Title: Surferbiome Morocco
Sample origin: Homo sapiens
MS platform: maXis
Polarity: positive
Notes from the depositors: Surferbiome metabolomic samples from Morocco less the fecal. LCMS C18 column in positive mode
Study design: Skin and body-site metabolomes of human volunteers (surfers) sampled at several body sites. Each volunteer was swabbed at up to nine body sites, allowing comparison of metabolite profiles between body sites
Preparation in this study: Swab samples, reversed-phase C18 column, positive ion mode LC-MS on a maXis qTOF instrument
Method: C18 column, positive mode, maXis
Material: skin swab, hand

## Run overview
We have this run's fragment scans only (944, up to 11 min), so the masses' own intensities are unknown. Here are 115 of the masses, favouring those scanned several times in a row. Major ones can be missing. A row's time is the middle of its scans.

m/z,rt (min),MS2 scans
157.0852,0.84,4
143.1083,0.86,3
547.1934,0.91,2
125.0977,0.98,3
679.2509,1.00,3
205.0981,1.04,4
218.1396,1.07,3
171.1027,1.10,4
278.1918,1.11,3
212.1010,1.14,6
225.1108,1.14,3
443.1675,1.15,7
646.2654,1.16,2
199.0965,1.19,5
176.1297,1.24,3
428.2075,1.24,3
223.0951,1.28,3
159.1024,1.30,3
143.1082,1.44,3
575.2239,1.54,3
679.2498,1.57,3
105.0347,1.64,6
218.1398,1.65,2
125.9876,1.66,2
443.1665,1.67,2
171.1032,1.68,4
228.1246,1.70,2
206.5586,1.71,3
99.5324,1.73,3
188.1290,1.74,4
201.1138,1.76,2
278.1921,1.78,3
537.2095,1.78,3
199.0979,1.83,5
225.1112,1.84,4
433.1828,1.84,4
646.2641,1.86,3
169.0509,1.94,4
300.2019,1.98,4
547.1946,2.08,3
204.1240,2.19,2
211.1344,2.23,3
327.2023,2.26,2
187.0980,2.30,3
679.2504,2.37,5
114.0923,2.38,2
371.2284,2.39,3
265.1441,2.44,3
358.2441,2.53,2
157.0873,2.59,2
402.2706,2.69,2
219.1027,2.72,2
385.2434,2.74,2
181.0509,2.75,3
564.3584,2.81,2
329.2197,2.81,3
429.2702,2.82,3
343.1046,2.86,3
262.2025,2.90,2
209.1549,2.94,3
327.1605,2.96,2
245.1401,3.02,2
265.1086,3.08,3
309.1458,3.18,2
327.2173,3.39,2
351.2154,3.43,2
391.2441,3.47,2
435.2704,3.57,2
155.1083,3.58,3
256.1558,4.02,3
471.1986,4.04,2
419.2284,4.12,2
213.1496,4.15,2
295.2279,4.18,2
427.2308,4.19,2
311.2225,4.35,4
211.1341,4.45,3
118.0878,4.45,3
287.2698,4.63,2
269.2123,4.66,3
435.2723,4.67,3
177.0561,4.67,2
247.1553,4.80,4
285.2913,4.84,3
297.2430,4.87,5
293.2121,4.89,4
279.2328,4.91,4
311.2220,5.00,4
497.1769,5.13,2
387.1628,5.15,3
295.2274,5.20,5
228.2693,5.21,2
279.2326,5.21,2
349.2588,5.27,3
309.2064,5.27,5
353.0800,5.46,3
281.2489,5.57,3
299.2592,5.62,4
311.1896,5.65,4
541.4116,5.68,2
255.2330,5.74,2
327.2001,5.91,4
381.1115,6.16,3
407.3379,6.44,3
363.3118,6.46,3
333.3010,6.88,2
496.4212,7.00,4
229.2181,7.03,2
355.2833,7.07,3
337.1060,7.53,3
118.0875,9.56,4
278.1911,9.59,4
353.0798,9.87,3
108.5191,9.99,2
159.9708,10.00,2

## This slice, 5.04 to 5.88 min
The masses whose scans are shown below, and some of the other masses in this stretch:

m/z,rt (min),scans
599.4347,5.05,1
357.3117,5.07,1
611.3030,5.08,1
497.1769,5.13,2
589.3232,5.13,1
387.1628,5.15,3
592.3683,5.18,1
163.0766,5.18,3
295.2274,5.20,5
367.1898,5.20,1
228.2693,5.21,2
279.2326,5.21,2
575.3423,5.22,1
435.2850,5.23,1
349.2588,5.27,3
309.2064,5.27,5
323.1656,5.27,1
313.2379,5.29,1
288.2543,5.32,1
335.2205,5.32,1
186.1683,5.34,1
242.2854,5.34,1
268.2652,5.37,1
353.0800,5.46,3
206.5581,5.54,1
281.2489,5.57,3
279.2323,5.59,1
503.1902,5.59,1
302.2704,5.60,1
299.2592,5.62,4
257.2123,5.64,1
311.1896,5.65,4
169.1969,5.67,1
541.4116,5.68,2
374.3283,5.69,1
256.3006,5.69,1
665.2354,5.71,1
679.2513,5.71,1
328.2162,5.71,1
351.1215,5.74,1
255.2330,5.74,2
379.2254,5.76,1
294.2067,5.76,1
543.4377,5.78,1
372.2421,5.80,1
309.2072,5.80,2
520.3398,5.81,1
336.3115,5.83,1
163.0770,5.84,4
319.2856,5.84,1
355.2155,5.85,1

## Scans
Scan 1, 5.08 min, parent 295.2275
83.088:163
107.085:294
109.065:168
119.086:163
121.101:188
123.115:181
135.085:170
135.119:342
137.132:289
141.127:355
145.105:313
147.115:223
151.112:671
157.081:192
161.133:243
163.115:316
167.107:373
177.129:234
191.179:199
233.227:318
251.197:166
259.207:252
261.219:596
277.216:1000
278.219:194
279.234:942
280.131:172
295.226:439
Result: Ion formula probably C18H31O3+.
Peak assignments: 277.216: C18H29O2+; 259.207: C18H27O+; 233.227: C17H29+; 191.179: C14H23+; 177.129: C12H17O+; 167.107: C10H15O2+; 163.115: C11H15O+; 161.133: C12H17+; 151.112: C10H15O+; 141.127: C9H17O+; 135.119: C10H15+; 121.101: C9H13+; 119.086: C9H11+; 109.065: C7H9O+; 107.085: C8H11+; 83.088: C6H11+

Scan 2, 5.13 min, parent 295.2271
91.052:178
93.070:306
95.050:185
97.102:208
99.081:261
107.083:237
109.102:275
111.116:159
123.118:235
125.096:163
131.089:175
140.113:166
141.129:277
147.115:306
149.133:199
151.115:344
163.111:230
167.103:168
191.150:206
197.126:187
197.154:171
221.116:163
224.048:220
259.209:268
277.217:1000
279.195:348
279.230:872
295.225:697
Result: Neutral losses: H2O to 277.217. Small ions: 151.115 C10H15O+, 123.118 C9H15+, 111.116 C8H15+, 97.102 C7H13+.

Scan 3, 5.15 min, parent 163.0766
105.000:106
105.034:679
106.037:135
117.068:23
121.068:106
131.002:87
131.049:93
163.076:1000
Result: Ion formula C10H11O2+; adduct and structure open. Possibly formed in the source.
Peak assignments: 163.076: C10H11O2+ precursor; 131.049: C9H7O+; 105.034: C7H5O+

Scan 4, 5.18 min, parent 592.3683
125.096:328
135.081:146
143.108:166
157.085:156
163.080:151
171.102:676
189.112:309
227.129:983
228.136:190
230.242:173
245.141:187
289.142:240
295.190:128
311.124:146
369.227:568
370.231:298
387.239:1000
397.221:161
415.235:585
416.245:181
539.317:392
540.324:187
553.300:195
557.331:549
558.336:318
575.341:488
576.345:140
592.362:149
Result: Ion formula probably C29H54NO11+. A better scan would help confirm this.
Peak assignments: 558.336: C28H48NO10+; 557.331: C29H49O10+; 540.324: C28H46NO9+; 415.235: C21H35O8+; 387.239: C20H35O7+; 369.227: C20H33O6+; 295.190: C17H27O4+; 245.141: C12H21O5+; 227.129: C12H19O4+; 189.112: C9H17O4+; 171.102: C9H15O3+; 143.108: C8H15O2+; 135.081: C9H11O+; 125.096: C8H13O+

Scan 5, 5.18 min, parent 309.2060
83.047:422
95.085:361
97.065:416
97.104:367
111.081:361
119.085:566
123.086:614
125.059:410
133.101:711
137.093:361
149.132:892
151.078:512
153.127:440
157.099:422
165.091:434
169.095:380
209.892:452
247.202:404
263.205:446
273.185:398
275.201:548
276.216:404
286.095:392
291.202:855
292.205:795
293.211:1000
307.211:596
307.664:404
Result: Ion formula probably C18H29O4+. A better scan would help confirm this.

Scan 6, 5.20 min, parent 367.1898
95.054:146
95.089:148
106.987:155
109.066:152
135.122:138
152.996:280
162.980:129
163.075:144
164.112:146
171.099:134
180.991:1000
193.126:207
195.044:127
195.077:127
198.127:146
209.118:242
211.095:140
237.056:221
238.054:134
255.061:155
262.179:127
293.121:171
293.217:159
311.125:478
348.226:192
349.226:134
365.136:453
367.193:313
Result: Ion formula probably C16H32O7P+. A better scan would help confirm this.

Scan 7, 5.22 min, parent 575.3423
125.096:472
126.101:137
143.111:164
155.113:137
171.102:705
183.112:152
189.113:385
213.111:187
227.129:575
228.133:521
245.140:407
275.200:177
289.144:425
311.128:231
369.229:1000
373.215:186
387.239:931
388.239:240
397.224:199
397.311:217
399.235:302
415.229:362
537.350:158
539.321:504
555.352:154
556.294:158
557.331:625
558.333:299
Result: Ion C29H51O11+, likely [M+H]+ of C29H50O11; structure open. Class: Glycerolipids.
Peak assignments: 539.321: C29H47O9+; 397.311: C27H41O2+; 397.224: C21H33O7+; 387.239: C20H35O7+; 369.229: C20H33O6+; 311.128: C19H19O4+; 289.144: C17H21O4+; 275.200: C18H27O2+; 245.140: C12H21O5+; 227.129: C12H19O4+; 189.113: C9H17O4+; 171.102: C9H15O3+; 125.096: C8H13O+

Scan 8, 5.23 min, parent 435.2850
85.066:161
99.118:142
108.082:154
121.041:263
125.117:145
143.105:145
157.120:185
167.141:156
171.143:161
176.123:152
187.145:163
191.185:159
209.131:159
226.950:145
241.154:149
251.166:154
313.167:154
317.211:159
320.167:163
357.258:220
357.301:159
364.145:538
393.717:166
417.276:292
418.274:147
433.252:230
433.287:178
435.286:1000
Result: Neutral losses: H2O to 417.276. Small ions: 108.082 C7H10N+, 99.118 C7H15+.

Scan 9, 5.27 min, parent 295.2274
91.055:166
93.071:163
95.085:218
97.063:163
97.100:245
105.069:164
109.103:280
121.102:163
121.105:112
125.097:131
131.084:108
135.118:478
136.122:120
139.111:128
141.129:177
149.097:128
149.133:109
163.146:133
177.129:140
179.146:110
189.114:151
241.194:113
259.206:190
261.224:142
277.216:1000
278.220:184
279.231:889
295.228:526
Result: Ion formula C18H31O3+; adduct and structure open.
Peak assignments: 295.228: C18H31O3+ precursor; 277.216: C18H29O2+; 259.206: C18H27O+; 179.146: C12H19O+; 177.129: C12H17O+; 149.133: C11H17+; 149.097: C10H13O+; 141.129: C9H17O+; 135.118: C10H15+; 125.097: C8H13O+; 121.102: C9H13+; 109.103: C8H13+; 105.069: C8H9+; 95.085: C7H11+; 93.071: C7H9+; 91.055: C7H7+

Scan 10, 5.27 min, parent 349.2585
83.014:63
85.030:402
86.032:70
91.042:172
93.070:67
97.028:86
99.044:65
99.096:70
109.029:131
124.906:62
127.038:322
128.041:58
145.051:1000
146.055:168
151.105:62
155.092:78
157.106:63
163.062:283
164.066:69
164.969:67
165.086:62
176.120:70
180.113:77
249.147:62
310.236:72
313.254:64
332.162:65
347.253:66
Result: Small ions: 85.030 C4H5O2+.

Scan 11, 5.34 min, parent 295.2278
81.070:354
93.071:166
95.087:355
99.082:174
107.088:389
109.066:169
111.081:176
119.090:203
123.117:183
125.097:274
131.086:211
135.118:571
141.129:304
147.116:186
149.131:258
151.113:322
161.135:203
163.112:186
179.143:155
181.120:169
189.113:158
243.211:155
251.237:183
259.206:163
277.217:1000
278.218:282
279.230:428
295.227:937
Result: Ion formula C18H31O3+; adduct and structure open.
Peak assignments: 295.227: C18H31O3+ precursor; 277.217: C18H29O2+; 259.206: C18H27O+; 251.237: C17H31O+; 163.112: C11H15O+; 161.135: C12H17+; 151.113: C10H15O+; 141.129: C9H17O+; 135.118: C10H15+; 131.086: C10H11+; 125.097: C8H13O+; 123.117: C9H15+; 111.081: C7H11O+; 109.066: C7H9O+; 107.088: C8H11+; 99.082: C6H11O+; 95.087: C7H11+; 93.071: C7H9+; 81.070: C6H9+

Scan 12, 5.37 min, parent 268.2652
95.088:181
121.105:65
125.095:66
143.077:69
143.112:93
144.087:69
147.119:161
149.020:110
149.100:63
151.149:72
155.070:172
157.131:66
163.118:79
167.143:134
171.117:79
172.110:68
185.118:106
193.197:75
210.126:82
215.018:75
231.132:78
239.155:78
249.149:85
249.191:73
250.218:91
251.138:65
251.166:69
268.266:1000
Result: Ion formula probably C17H34NO+.

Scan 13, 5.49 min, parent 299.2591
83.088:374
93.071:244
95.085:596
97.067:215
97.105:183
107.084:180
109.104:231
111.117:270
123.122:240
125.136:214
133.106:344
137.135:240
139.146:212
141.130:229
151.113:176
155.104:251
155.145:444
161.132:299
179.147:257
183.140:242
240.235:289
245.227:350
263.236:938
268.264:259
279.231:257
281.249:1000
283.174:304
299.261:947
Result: Ion formula C18H35O3+; adduct and structure open.
Peak assignments: 299.261: C18H35O3+ precursor; 281.249: C18H33O2+; 263.236: C18H31O+; 245.227: C18H29+; 183.140: C11H19O2+; 161.132: C12H17+; 155.145: C10H19O+; 151.113: C10H15O+; 137.135: C10H17+; 111.117: C8H15+; 109.104: C8H13+; 97.067: C6H9O+; 95.085: C7H11+; 93.071: C7H9+; 83.088: C6H11+

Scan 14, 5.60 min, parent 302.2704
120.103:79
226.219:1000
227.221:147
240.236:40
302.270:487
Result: Formula candidates: C17H36NO3+ 0.44. Small ions: 120.103 C5H14NO2+.

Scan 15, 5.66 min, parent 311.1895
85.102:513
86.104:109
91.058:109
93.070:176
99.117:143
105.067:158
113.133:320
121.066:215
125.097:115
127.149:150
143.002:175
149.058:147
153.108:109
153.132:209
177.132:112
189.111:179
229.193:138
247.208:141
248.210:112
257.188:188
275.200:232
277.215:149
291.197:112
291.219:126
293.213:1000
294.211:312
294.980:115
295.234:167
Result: Ion formula probably C17H27O5+. The call may need more than this one scan. Some main peaks are unassigned, so the spectrum may be mixed.

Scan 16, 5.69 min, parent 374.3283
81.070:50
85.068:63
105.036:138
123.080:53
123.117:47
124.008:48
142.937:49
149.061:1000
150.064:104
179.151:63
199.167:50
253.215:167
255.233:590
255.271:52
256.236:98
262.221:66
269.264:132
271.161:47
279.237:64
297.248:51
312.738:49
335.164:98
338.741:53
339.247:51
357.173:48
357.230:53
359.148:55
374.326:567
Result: Ion formula probably C21H44NO4+.

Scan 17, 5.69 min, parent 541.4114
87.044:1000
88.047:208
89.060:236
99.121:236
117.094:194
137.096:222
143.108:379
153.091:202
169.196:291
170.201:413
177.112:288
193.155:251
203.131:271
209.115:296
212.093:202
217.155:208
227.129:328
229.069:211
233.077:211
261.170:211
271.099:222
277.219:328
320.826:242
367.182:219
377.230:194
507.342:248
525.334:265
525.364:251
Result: Small ions: 169.196 C12H25+, 89.060 C4H9O2+, 87.044 C4H7O2+. Often a marker: 89.060 (polyethylene glycol unit); isomers are possible.

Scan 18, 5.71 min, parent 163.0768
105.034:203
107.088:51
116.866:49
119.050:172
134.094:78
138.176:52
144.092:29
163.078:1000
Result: Ion formula C10H11O2+; adduct and structure open. Possibly formed in the source.
Peak assignments: 163.078: C10H11O2+ precursor; 119.050: C8H7O+; 107.088: C8H11+; 105.034: C7H5O+

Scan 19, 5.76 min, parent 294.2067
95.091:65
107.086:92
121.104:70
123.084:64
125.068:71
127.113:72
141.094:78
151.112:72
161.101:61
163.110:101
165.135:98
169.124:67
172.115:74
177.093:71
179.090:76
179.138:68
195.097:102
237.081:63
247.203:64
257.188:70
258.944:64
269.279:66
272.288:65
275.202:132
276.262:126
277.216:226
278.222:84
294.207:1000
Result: Ion formula C15H29NNaO3+; adduct and structure open. This ion alone may not settle the call.

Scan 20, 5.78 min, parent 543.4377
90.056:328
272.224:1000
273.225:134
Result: Ion formula C30H59N2O6+; adduct and structure open. Class: Carboxylic acids and derivatives.
Peak assignments: 272.224: C15H30NO3+; 90.056: C3H8NO2+

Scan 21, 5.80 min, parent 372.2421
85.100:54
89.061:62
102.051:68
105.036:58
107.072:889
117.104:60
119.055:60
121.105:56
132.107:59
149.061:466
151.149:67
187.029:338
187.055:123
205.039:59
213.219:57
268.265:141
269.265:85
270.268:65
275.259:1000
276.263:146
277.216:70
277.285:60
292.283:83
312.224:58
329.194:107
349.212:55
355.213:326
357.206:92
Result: Tentatively 2-(2-dodecoxyethoxy)ethyl hydrogen sulfate, CCCCCCCCCCCCOCCOCCOS(=O)(=O)O or a related isomer (C16H34O6S, [M+NH4]+). Class: Organic sulfuric acids and derivatives.
Peak assignments: 275.259: C16H35O3+; 187.029: C4H11O6S+; 151.149: C11H19+; 149.061: C9H9O2+; 119.055: C5H11OS+; 107.072: C4H11O3+; 105.036: C7H5O+; 89.061: C4H9O2+

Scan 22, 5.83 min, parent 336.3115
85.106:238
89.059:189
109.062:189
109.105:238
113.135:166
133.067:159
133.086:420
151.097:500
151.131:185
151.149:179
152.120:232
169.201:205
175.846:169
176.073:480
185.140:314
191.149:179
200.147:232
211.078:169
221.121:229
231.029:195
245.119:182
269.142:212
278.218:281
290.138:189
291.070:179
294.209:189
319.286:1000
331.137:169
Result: Ion formula probably C18H42NO4+. This ion alone may not settle the call. Some main peaks are unassigned, so the spectrum may be mixed.

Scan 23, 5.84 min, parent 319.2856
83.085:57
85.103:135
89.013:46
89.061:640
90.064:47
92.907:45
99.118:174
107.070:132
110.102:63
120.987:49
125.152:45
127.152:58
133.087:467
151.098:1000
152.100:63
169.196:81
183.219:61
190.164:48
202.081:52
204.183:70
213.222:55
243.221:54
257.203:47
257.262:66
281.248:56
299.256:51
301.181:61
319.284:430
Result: Level 3: C18H38O4 | [M+H]+ | Triethylene Glycol Monododecyl Ether or isomer | CCCCCCCCCCCCOCCOCCOCCO Chain isomers are possible.
Peak assignments: 319.284: C18H39O4+ precursor; 151.098: C6H15O4+; 107.070: C4H11O3+; 99.118: C7H15+; 85.103: C6H13+

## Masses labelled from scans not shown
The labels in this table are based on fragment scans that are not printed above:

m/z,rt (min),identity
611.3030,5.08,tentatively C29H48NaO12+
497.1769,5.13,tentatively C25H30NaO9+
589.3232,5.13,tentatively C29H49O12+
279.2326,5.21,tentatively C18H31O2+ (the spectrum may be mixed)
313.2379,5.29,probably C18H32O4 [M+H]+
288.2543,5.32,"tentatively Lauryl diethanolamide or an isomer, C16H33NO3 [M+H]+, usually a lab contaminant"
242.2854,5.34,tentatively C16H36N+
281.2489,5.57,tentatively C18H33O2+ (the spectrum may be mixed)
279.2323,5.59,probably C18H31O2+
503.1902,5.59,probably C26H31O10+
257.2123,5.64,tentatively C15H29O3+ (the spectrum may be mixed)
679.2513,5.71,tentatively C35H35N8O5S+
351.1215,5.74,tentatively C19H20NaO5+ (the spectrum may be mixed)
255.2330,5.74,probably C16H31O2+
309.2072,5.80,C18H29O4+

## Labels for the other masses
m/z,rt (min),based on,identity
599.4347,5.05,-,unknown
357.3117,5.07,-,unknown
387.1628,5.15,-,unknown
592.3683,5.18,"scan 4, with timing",probably [M+NH4]+ of the molecule that gives 575.3423 (C29H50O11)
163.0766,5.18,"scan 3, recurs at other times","C10H11O2+ (perhaps background, or a peak's tail)"
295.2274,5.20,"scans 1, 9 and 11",tentatively C18H31O3+
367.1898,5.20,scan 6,tentatively C16H32O7P+
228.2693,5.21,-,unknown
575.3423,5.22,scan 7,probably C29H50O11 [M+H]+
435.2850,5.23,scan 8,unknown
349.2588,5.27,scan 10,unknown
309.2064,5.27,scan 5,tentatively C18H29O4+
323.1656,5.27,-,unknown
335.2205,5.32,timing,probably [M+Na]+ of the molecule that gives 313.2379 (C18H32O4)
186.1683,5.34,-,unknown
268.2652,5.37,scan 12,tentatively C17H34NO+
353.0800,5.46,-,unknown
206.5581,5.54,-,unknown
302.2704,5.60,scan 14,unknown
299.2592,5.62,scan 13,C18H35O3+
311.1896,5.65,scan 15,tentatively C17H27O5+ (the spectrum may be mixed)
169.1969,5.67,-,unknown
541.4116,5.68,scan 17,unknown
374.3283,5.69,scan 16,tentatively C21H44NO4+
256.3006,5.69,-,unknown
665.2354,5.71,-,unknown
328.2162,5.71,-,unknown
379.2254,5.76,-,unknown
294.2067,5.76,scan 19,probably C15H29NNaO3+
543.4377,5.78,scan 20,C30H59N2O6+
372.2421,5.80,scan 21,"tentatively 2-(2-dodecoxyethoxy)ethyl hydrogen sulfate or an isomer, C16H34O6S [M+NH4]+, usually a lab contaminant"
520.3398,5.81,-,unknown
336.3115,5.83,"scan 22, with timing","probably [M+NH4]+ of the molecule that gives 319.2856 (tentatively Triethylene Glycol Monododecyl Ether or an isomer), usually a lab contaminant"
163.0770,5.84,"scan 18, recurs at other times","C10H11O2+ (perhaps background, or a peak's tail)"
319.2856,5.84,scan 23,"tentatively Triethylene Glycol Monododecyl Ether or an isomer, C18H38O4 [M+H]+, usually a lab contaminant"
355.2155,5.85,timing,"probably [M+H]+ of the molecule that gives 372.2421 (tentatively 2-(2-dodecoxyethoxy)ethyl hydrogen sulfate or an isomer), usually a lab contaminant"

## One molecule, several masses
- At 5.22 min, 2 masses probably come from one molecule, C29H50O11: 575.3423 [M+H]+ and 592.3683 [M+NH4]+.
- At 5.29 min, 2 masses probably come from one molecule, C18H32O4: 313.2379 [M+H]+ and 335.2205 [M+Na]+.
- At 5.80 min, 2 masses probably come from one molecule, tentatively 2-(2-dodecoxyethoxy)ethyl hydrogen sulfate or an isomer (C16H34O6S), usually a lab contaminant: 372.2421 [M+NH4]+ and 355.2155 [M+H]+.
- At 5.84 min, 2 masses probably come from one molecule, tentatively Triethylene Glycol Monododecyl Ether or an isomer (C18H38O4), usually a lab contaminant: 319.2856 [M+H]+ and 336.3115 [M+NH4]+.